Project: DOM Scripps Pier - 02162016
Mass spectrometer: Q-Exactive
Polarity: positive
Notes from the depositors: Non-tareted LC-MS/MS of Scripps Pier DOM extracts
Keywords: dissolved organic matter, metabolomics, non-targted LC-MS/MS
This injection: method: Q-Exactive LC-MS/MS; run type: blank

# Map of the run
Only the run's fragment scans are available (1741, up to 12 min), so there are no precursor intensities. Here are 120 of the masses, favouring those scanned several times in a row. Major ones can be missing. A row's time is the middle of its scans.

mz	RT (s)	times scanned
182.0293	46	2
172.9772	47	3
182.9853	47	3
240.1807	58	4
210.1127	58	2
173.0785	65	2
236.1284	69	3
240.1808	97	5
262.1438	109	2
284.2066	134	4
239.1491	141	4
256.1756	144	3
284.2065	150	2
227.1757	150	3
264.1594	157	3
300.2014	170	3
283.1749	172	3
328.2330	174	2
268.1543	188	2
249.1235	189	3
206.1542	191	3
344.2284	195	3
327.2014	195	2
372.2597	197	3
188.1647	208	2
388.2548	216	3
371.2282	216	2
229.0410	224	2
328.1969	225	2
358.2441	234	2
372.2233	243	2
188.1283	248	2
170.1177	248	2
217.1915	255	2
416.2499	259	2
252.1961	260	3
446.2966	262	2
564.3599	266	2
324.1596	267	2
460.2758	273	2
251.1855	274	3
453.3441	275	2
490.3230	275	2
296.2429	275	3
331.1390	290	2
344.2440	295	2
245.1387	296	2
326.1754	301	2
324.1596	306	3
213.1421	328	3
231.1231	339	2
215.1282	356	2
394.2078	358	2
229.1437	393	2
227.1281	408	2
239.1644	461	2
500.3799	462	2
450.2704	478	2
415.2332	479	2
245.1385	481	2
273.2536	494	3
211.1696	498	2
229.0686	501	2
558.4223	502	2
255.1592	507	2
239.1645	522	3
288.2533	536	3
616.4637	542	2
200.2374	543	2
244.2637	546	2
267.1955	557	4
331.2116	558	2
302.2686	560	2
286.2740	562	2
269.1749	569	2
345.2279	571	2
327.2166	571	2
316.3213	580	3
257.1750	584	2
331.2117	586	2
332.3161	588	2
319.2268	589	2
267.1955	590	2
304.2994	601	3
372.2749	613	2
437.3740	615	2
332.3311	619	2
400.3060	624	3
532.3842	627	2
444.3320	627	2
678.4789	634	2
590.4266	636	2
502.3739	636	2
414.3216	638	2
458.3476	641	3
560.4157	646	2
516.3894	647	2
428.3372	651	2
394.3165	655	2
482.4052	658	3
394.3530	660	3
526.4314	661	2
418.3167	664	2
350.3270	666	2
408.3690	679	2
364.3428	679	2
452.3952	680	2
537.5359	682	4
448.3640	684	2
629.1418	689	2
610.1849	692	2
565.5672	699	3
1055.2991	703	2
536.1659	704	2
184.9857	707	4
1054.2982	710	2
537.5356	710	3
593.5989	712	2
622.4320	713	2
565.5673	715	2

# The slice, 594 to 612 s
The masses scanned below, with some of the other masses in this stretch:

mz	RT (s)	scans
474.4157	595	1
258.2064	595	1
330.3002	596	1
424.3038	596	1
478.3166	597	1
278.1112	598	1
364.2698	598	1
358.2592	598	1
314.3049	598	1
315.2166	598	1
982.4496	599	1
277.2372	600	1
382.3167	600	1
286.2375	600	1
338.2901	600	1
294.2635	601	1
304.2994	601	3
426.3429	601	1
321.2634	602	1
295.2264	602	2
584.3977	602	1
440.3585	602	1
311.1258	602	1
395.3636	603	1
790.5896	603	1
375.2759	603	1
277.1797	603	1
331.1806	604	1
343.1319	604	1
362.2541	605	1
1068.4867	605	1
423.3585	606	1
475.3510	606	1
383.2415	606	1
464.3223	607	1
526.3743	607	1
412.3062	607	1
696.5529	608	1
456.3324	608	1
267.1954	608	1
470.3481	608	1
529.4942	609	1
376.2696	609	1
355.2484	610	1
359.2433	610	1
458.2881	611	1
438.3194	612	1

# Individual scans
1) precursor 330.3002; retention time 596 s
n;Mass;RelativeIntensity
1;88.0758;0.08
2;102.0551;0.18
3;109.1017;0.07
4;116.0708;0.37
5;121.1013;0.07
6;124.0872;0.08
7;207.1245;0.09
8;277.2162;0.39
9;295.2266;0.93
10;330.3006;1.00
By mass alone: 124.0872 C6H10N3+, 121.1013 C9H13+, 116.0708 C5H10NO2+, 109.1017 C8H13+, 102.0551 C4H8NO2+, 88.0758 C4H10NO+.

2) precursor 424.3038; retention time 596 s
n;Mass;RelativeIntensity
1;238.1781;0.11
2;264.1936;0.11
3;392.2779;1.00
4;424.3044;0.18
Tentative formulas, best first: C22H43NNaO5+ 0.11. Losses from the precursor: CH4O to 392.2779.

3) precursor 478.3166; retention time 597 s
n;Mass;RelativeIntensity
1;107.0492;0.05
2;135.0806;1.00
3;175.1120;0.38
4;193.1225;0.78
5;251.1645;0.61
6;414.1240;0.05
Ion formula C27H44NO6+; adduct and structure open.
Fragment ions:
m/z 107.0492 C7H7O+
m/z 135.0806 C9H11O+
m/z 175.1120 C12H15O+
m/z 193.1225 C12H17O2+
m/z 251.1645 C15H23O3+

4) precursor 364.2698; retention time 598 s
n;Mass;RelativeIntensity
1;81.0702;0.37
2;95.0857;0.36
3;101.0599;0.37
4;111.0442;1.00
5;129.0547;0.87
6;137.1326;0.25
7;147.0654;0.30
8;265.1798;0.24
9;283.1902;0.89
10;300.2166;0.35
Ion formula C18H38NO6+; adduct and structure open.
Fragment ions:
m/z 81.0702 C6H9+
m/z 95.0857 C7H11+
m/z 101.0599 C5H9O2+
m/z 111.0442 C6H7O2+
m/z 129.0547 C6H9O3+
m/z 137.1326 C10H17+
m/z 147.0654 C6H11O4+
m/z 265.1798 C16H25O3+
m/z 283.1902 C16H27O4+
m/z 300.2166 C16H30NO4+

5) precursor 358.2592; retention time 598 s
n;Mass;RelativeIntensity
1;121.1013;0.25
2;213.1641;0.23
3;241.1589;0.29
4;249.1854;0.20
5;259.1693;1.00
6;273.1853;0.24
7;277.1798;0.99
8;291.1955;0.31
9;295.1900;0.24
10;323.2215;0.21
Ion formula C19H36NO5+; adduct and structure open.
Fragment ions:
m/z 121.1013 C9H13+
m/z 213.1641 C16H21+
m/z 241.1589 C17H21O+
m/z 249.1854 C16H25O2+
m/z 259.1693 C17H23O2+
m/z 273.1853 C18H25O2+
m/z 277.1798 C17H25O3+
m/z 291.1955 C18H27O3+
m/z 295.1900 C17H27O4+
m/z 323.2215 C19H31O4+

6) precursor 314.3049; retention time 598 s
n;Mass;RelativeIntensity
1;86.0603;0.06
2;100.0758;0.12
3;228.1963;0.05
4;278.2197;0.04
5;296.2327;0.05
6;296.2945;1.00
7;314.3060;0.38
Likely formula C19H39NO2 ([M+H]+, ion C19H40NO2+).
Fragment ions:
m/z 86.0603 C4H8NO+
m/z 100.0758 C5H10NO+
m/z 228.1963 C13H26NO2+
m/z 296.2945 C19H38NO+
m/z 314.3060 precursor

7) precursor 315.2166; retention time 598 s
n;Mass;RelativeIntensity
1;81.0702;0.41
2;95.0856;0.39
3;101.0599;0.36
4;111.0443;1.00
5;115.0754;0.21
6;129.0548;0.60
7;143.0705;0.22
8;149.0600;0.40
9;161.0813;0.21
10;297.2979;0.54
Likely formula C17H30O5 ([M+H]+, ion C17H31O5+).
Fragment ions:
m/z 81.0702 C6H9+
m/z 95.0856 C7H11+
m/z 101.0599 C5H9O2+
m/z 111.0443 C6H7O2+
m/z 115.0754 C6H11O2+
m/z 129.0548 C6H9O3+
m/z 143.0705 C7H11O3+
m/z 149.0600 C9H9O2+
m/z 161.0813 C7H13O4+

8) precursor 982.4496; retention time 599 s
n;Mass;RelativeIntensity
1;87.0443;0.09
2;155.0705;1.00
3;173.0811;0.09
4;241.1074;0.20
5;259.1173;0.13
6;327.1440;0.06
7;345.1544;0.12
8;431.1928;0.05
Likely formula C44H68O23 ([M+NH4]+, ion C44H72NO23+).
Fragment ions:
m/z 87.0443 C4H7O2+
m/z 155.0705 C8H11O3+
m/z 173.0811 C8H13O4+
m/z 241.1074 C12H17O5+
m/z 259.1173 C12H19O6+
m/z 327.1440 C16H23O7+
m/z 345.1544 C16H25O8+
m/z 431.1928 C20H31O10+
Candidates for C44H68O23 [M+NH4]+, with the chance of each:
0.20 CC(O)CC(=O)OC(C)CC(=O)OC(C)CC(=O)OC(C)CC(=O)OC(C)CC(=O)OC(C)CC(=O)OC(C)CC(=O)OC(C)CC(=O)OC(C)CC(=O)OC(C)CC(=O)OC(C)CC(=O)O (in silico)
0.80 none of these

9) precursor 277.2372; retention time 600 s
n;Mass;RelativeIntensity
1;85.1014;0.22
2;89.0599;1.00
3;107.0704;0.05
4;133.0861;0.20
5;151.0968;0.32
Ion formula C15H33O4+; adduct and structure open. Likely class: Organooxygen compounds.
Fragment ions:
m/z 85.1014 C6H13+
m/z 107.0704 C4H11O3+
m/z 151.0968 C6H15O4+

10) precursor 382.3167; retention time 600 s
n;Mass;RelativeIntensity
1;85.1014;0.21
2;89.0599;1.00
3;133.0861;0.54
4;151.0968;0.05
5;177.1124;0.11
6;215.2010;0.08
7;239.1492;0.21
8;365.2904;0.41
Likely formula C19H40O6 ([M+NH4]+, ion C19H44NO6+).
Fragment ions:
m/z 85.1014 C6H13+
m/z 89.0599 C4H9O2+
m/z 133.0861 C6H13O3+
m/z 151.0968 C6H15O4+
m/z 177.1124 C8H17O4+
m/z 239.1492 C10H23O6+
m/z 365.2904 C19H41O6+

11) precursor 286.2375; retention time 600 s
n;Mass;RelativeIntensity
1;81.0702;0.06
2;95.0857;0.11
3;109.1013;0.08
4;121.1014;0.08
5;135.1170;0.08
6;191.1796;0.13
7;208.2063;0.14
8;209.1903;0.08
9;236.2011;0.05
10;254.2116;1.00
Likely formula C16H31NO3 ([M+H]+, ion C16H32NO3+).
Fragment ions:
m/z 81.0702 C6H9+
m/z 95.0857 C7H11+
m/z 109.1013 C8H13+
m/z 121.1014 C9H13+
m/z 135.1170 C10H15+
m/z 191.1796 C14H23+
m/z 208.2063 C14H26N+
m/z 209.1903 C14H25O+
m/z 236.2011 C15H26NO+
m/z 254.2116 C15H28NO2+

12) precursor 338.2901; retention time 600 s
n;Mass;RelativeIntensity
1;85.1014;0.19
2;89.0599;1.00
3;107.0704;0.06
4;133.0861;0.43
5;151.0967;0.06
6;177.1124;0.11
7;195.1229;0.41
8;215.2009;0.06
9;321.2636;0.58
Likely formula C17H36O5 ([M+NH4]+, ion C17H40NO5+). Likely class: Organooxygen compounds.
Fragment ions:
m/z 85.1014 C6H13+
m/z 107.0704 C4H11O3+
m/z 151.0967 C6H15O4+
m/z 195.1229 C8H19O5+
m/z 321.2636 C17H37O5+
Candidates for C17H36O5 [M+NH4]+, with the chance of each:
0.34 2-[2-[2-(2-nonoxyethoxy)ethoxy]ethoxy]ethanol, CCCCCCCCCOCCOCCOCCOCCO
0.06 2-[2-[2-[2-(7-methyloctoxy)ethoxy]ethoxy]ethoxy]ethanol, CC(C)CCCCCCOCCOCCOCCOCCO
0.60 none of these

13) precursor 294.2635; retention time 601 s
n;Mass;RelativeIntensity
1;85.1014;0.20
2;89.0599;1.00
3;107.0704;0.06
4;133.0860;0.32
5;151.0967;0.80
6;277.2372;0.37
Likely formula C15H32O4 ([M+NH4]+, ion C15H36NO4+).
Fragment ions:
m/z 85.1014 C6H13+
m/z 107.0704 C4H11O3+
m/z 151.0967 C6H15O4+
m/z 277.2372 C15H33O4+
Candidates for C15H32O4 [M+NH4]+, with the chance of each:
0.45 2-[2-(2-nonoxyethoxy)ethoxy]ethanol, CCCCCCCCCOCCOCCOCCO
0.04 2-[2-[2-(7-methyloctoxy)ethoxy]ethoxy]ethanol, CC(C)CCCCCCOCCOCCOCCO
0.51 none of these

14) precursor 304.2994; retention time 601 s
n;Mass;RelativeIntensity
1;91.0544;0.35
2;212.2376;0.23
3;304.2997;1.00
Benzododecinium, CCCCCCCCCCCC[N+](C)(C)Cc1ccccc1 or a close isomer (C21H38N, [M]+). Likely class: Benzene and substituted derivatives.
Fragment ions:
m/z 91.0544 C7H7+
m/z 212.2376 C14H30N+
m/z 304.2997 precursor

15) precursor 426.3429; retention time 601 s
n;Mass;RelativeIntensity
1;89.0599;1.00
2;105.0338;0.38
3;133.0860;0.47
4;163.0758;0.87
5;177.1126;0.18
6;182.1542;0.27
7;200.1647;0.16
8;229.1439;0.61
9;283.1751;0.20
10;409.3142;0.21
Ion formula C21H48NO7+; adduct and structure open.
Fragment ions:
m/z 89.0599 C4H9O2+
m/z 105.0338 C7H5O+
m/z 133.0860 C6H13O3+
m/z 163.0758 C10H11O2+
m/z 177.1126 C8H17O4+
m/z 182.1542 C11H20NO+
m/z 200.1647 C11H22NO2+
m/z 229.1439 C12H21O4+
m/z 283.1751 C12H27O7+

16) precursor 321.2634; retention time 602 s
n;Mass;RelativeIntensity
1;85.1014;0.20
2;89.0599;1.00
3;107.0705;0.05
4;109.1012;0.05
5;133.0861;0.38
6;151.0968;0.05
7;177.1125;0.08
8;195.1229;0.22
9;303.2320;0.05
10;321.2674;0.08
Elutes with scan 12, and the two masses fit one molecule, C17H36O5, as [M+NH4]+ there and [M+H]+ here. That would make the ion C17H37O5+.
Fragment ions:
m/z 85.1014 C6H13+
m/z 107.0705 C4H11O3+
m/z 109.1012 C8H13+
m/z 151.0968 C6H15O4+
m/z 195.1229 C8H19O5+
m/z 321.2674 precursor
Candidates for C17H36O5 [M+H]+, with the chance of each:
0.49 2-[2-[2-(2-nonoxyethoxy)ethoxy]ethoxy]ethanol, CCCCCCCCCOCCOCCOCCOCCO
0.04 2-[2-[2-[2-(7-methyloctoxy)ethoxy]ethoxy]ethoxy]ethanol, CC(C)CCCCCCOCCOCCOCCOCCO
0.04 2-[2-[2-[2-(2-methyloctoxy)ethoxy]ethoxy]ethoxy]ethanol, CCCCCCC(C)COCCOCCOCCOCCO
0.04 2-[2-[2-[2-(3-methyloctoxy)ethoxy]ethoxy]ethoxy]ethanol, CCCCCC(C)CCOCCOCCOCCOCCO
0.03 2-[2-[2-[2-(6-methyloctoxy)ethoxy]ethoxy]ethoxy]ethanol, CCC(C)CCCCCOCCOCCOCCOCCO
0.36 none of these

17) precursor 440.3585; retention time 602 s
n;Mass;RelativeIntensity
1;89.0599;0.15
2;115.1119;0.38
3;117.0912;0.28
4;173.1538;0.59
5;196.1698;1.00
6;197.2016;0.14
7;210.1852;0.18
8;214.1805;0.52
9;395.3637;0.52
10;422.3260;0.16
Ion formula C22H50NO7+; adduct and structure open.
Fragment ions:
m/z 89.0599 C4H9O2+
m/z 115.1119 C7H15O+
m/z 117.0912 C6H13O2+
m/z 173.1538 C10H21O2+
m/z 196.1698 C12H22NO+
m/z 210.1852 C13H24NO+
m/z 214.1805 C12H24NO2+

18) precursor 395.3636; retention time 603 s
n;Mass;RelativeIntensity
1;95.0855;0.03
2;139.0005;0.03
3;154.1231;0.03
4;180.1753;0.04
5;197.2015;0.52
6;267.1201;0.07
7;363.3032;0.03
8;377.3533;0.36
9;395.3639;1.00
Tentative composition C24H47N2O2+.
Fragment ions:
m/z 95.0855 C7H11+
m/z 154.1231 C9H16NO+
m/z 180.1753 C12H22N+
m/z 197.2015 C12H25N2+
m/z 377.3533 C24H45N2O+
m/z 395.3639 precursor

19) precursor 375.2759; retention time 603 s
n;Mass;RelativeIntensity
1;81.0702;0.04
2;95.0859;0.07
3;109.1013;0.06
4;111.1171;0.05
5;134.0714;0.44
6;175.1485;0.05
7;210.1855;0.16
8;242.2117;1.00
Tentative composition C21H35N4O2+.
Fragment ions:
m/z 81.0702 C6H9+
m/z 95.0859 C7H11+
m/z 109.1013 C8H13+
m/z 111.1171 C8H15+
m/z 134.0714 C7H8N3+
m/z 175.1485 C13H19+
m/z 210.1855 C13H24NO+
m/z 242.2117 C14H28NO2+

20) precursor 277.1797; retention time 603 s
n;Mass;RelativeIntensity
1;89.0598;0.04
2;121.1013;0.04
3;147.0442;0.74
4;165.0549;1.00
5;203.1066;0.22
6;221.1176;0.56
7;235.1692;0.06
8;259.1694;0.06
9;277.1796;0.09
Ion formula C17H25O3+; adduct and structure open.
Fragment ions:
m/z 121.1013 C9H13+
m/z 147.0442 C9H7O2+
m/z 165.0549 C9H9O3+
m/z 203.1066 C13H15O2+
m/z 221.1176 C13H17O3+
m/z 235.1692 C15H23O2+
m/z 259.1694 C17H23O2+
m/z 277.1796 precursor

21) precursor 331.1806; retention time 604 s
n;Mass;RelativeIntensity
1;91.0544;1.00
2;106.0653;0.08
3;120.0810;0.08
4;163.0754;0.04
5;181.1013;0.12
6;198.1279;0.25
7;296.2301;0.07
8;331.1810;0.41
Likely formula C22H22N2O ([M+H]+, ion C22H23N2O+).
Fragment ions:
m/z 91.0544 C7H7+
m/z 106.0653 C7H8N+
m/z 120.0810 C8H10N+
m/z 181.1013 C14H13+
m/z 198.1279 C14H16N+
m/z 331.1810 precursor

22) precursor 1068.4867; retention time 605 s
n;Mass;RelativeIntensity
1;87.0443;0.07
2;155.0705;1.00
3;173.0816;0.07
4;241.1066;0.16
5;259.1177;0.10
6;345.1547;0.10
Likely formula C48H74O25 ([M+NH4]+, ion C48H78NO25+).
Fragment ions:
m/z 87.0443 C4H7O2+
m/z 155.0705 C8H11O3+
m/z 173.0816 C8H13O4+
m/z 241.1066 C12H17O5+
m/z 259.1177 C12H19O6+
m/z 345.1547 C16H25O8+
Candidates for C48H74O25 [M+NH4]+, with the chance of each:
0.21 CC(O)CC(=O)OC(C)CC(=O)OC(C)CC(=O)OC(C)CC(=O)OC(C)CC(=O)OC(C)CC(=O)OC(C)CC(=O)OC(C)CC(=O)OC(C)CC(=O)OC(C)CC(=O)OC(C)CC(=O)OC(C)CC(=O)O (in silico)
0.79 none of these

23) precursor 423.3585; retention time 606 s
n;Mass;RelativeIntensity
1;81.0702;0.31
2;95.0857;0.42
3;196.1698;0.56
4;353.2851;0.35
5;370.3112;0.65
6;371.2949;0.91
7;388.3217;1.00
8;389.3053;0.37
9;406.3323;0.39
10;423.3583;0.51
Best formula C25H46N2O3 as [M+H]+; not identified further.
Fragment ions:
m/z 81.0702 C6H9+
m/z 95.0857 C7H11+
m/z 196.1698 C12H22NO+
m/z 370.3112 C25H40NO+
m/z 388.3217 C25H42NO2+
m/z 406.3323 C25H44NO3+
m/z 423.3583 precursor

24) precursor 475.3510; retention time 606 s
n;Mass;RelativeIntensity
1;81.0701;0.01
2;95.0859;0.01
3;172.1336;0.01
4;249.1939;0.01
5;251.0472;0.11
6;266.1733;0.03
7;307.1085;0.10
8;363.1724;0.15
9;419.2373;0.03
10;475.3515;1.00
Tentative composition C26H48N2NaO4+. Another ion of the same compound would help confirm this.

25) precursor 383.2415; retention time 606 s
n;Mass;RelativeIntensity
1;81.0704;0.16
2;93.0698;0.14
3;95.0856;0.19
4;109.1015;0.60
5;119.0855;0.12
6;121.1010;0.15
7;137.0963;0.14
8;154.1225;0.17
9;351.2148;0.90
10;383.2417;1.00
Losses from the precursor: CH4O to 351.2148. By mass alone: 137.0963 C9H13O+, 121.1010 C9H13+, 119.0855 C9H11+, 109.1015 C8H13+, 95.0856 C7H11+, 93.0698 C7H9+, 81.0704 C6H9+.

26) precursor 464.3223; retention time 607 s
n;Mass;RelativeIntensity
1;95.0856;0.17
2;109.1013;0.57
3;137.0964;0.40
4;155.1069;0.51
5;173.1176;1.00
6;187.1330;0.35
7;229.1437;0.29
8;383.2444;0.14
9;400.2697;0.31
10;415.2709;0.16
Ion formula C23H46NO8+; adduct and structure open.
Fragment ions:
m/z 95.0856 C7H11+
m/z 109.1013 C8H13+
m/z 137.0964 C9H13O+
m/z 155.1069 C9H15O2+
m/z 173.1176 C9H17O3+
m/z 187.1330 C10H19O3+
m/z 229.1437 C12H21O4+
m/z 383.2444 C21H35O6+
m/z 400.2697 C21H38NO6+
m/z 415.2709 C22H39O7+

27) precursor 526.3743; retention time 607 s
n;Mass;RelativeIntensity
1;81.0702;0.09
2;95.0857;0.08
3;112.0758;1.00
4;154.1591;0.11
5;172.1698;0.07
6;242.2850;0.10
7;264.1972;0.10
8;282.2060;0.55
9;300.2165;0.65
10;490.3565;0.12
Likely formula C29H51NO7 ([M+H]+, ion C29H52NO7+).
Fragment ions:
m/z 81.0702 C6H9+
m/z 95.0857 C7H11+
m/z 112.0758 C6H10NO+
m/z 154.1591 C10H20N+
m/z 172.1698 C10H22NO+
m/z 242.2850 C16H36N+
m/z 264.1972 C16H26NO2+
m/z 282.2060 C16H28NO3+
m/z 300.2165 C16H30NO4+

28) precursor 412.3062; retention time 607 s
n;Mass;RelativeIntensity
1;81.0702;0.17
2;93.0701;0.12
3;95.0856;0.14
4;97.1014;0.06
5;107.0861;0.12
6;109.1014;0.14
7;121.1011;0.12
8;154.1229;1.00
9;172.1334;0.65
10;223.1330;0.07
Likely formula C23H41NO5 ([M+H]+, ion C23H42NO5+).
Fragment ions:
m/z 81.0702 C6H9+
m/z 93.0701 C7H9+
m/z 95.0856 C7H11+
m/z 97.1014 C7H13+
m/z 107.0861 C8H11+
m/z 109.1014 C8H13+
m/z 121.1011 C9H13+
m/z 154.1229 C9H16NO+
m/z 172.1334 C9H18NO2+
m/z 223.1330 C13H19O3+

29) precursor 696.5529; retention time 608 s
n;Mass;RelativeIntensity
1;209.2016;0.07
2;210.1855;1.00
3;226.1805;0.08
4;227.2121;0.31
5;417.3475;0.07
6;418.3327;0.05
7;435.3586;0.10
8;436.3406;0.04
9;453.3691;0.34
Tentative formulas, best first: C39H74N3O7+ 0.09.

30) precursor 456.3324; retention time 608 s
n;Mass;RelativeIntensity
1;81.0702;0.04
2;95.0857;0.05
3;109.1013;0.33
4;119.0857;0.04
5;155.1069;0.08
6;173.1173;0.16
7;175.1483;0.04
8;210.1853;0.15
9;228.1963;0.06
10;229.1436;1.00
Ion formula C25H46NO6+; adduct and structure open.
Fragment ions:
m/z 81.0702 C6H9+
m/z 95.0857 C7H11+
m/z 109.1013 C8H13+
m/z 119.0857 C9H11+
m/z 155.1069 C9H15O2+
m/z 173.1173 C9H17O3+
m/z 175.1483 C13H19+
m/z 210.1853 C13H24NO+
m/z 228.1963 C13H26NO2+
m/z 229.1436 C12H21O4+

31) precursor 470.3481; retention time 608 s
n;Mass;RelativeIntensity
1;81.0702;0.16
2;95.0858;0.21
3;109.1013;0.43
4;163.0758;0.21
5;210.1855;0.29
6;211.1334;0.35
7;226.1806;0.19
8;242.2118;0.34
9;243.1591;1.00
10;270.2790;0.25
Ion formula C26H48NO6+; adduct and structure open.
Fragment ions:
m/z 81.0702 C6H9+
m/z 95.0858 C7H11+
m/z 109.1013 C8H13+
m/z 163.0758 C10H11O2+
m/z 210.1855 C13H24NO+
m/z 211.1334 C12H19O3+
m/z 226.1806 C13H24NO2+
m/z 242.2118 C14H28NO2+
m/z 243.1591 C13H23O4+
m/z 270.2790 C17H36NO+

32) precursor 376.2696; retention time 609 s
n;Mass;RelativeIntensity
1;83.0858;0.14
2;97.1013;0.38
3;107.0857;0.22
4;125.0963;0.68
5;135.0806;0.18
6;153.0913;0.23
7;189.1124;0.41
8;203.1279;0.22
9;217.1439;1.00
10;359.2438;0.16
Likely formula C19H34O6 ([M+NH4]+, ion C19H38NO6+).
Fragment ions:
m/z 83.0858 C6H11+
m/z 97.1013 C7H13+
m/z 107.0857 C8H11+
m/z 125.0963 C8H13O+
m/z 135.0806 C9H11O+
m/z 153.0913 C9H13O2+
m/z 189.1124 C9H17O4+
m/z 203.1279 C10H19O4+
m/z 217.1439 C11H21O4+
m/z 359.2438 C19H35O6+
Candidates for C19H34O6 [M+NH4]+, with the chance of each:
0.17 CCOC(=O)CCCCCCCC(=O)OCCCCCCCC(=O)O (in silico)
0.03 CCOC(=O)CCCCCCCOC(=O)CCCCCCCC(=O)O (in silico)
0.80 none of these

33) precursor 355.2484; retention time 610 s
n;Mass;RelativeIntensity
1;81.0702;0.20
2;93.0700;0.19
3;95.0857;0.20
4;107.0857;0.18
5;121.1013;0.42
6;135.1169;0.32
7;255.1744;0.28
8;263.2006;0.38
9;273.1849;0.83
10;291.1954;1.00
Likely formula C20H34O5 ([M+H]+, ion C20H35O5+).
Fragment ions:
m/z 81.0702 C6H9+
m/z 93.0700 C7H9+
m/z 95.0857 C7H11+
m/z 107.0857 C8H11+
m/z 121.1013 C9H13+
m/z 135.1169 C10H15+
m/z 255.1744 C18H23O+
m/z 263.2006 C17H27O2+
m/z 273.1849 C18H25O2+
m/z 291.1954 C18H27O3+

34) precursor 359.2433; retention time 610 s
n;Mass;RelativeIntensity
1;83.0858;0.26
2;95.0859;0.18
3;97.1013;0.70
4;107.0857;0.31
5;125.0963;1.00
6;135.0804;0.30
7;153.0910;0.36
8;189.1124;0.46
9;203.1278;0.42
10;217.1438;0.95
Comes out with scan 32, and the two masses fit one molecule, C19H34O6, as [M+NH4]+ there and [M+H]+ here. So this ion is probably C19H35O6+.
Fragment ions:
m/z 83.0858 C6H11+
m/z 95.0859 C7H11+
m/z 97.1013 C7H13+
m/z 107.0857 C8H11+
m/z 125.0963 C8H13O+
m/z 135.0804 C9H11O+
m/z 153.0910 C9H13O2+
m/z 189.1124 C9H17O4+
m/z 203.1278 C10H19O4+
m/z 217.1438 C11H21O4+
Candidates for C19H34O6 [M+H]+, with the chance of each:
0.15 CCOC(=O)CCCCCCCC(=O)OCCCCCCCC(=O)O (in silico)
0.04 CCOC(=O)CCCCCCCOC(=O)CCCCCCCC(=O)O (in silico)
0.81 none of these

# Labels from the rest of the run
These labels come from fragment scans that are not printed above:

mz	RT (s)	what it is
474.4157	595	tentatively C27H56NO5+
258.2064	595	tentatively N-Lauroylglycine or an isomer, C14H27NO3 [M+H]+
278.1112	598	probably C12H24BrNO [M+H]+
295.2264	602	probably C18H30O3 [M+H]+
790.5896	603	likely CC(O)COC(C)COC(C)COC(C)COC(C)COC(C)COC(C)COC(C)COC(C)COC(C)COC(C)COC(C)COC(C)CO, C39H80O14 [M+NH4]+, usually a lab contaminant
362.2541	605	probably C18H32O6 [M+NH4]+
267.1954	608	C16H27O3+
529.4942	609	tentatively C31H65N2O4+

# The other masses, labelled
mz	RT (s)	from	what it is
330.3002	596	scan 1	unknown
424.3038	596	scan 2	unknown
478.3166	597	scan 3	C27H44NO6+
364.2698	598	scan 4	C18H38NO6+
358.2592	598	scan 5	C19H36NO5+
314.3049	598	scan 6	probably C19H39NO2 [M+H]+
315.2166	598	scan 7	probably C17H30O5 [M+H]+
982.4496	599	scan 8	probably C44H68O23 [M+NH4]+
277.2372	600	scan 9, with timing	probably [M+H]+ of the molecule that gives 294.2635 (C15H32O4)
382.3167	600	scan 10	probably C19H40O6 [M+NH4]+
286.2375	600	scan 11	probably C16H31NO3 [M+H]+
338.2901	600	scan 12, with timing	probably [M+NH4]+ of the molecule that gives 321.2634 (C17H36O5)
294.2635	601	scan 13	probably C15H32O4 [M+NH4]+
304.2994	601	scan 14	Benzododecinium or an isomer, C21H38N [M]+, usually a lab contaminant
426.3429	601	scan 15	C21H48NO7+
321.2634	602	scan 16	probably C17H36O5 [M+H]+
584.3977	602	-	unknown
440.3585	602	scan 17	C22H50NO7+
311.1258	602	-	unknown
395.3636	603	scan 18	tentatively C24H47N2O2+
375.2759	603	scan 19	tentatively C21H35N4O2+
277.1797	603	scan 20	C17H25O3+
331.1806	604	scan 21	probably C22H22N2O [M+H]+
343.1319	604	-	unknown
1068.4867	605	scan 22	probably C48H74O25 [M+NH4]+
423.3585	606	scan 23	probably C25H46N2O3 [M+H]+
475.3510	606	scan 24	tentatively C26H48N2NaO4+
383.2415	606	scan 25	unknown
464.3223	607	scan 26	C23H46NO8+
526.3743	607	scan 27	probably C29H51NO7 [M+H]+
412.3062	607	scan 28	probably C23H41NO5 [M+H]+
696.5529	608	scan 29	unknown
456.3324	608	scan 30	C25H46NO6+
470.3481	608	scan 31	C26H48NO6+
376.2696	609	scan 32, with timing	probably [M+NH4]+ of the molecule that gives 359.2433 (C19H34O6)
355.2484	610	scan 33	probably C20H34O5 [M+H]+
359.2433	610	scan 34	probably C19H34O6 [M+H]+
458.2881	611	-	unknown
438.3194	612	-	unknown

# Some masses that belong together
- At 601 s, 2 masses probably come from one molecule, C15H32O4: 294.2635 [M+NH4]+ and 277.2372 [M+H]+.
- At 602 s, 2 masses probably come from one molecule, C17H36O5: 321.2634 [M+H]+ and 338.2901 [M+NH4]+.
- At 610 s, 2 masses probably come from one molecule, C19H34O6: 359.2433 [M+H]+ and 376.2696 [M+NH4]+.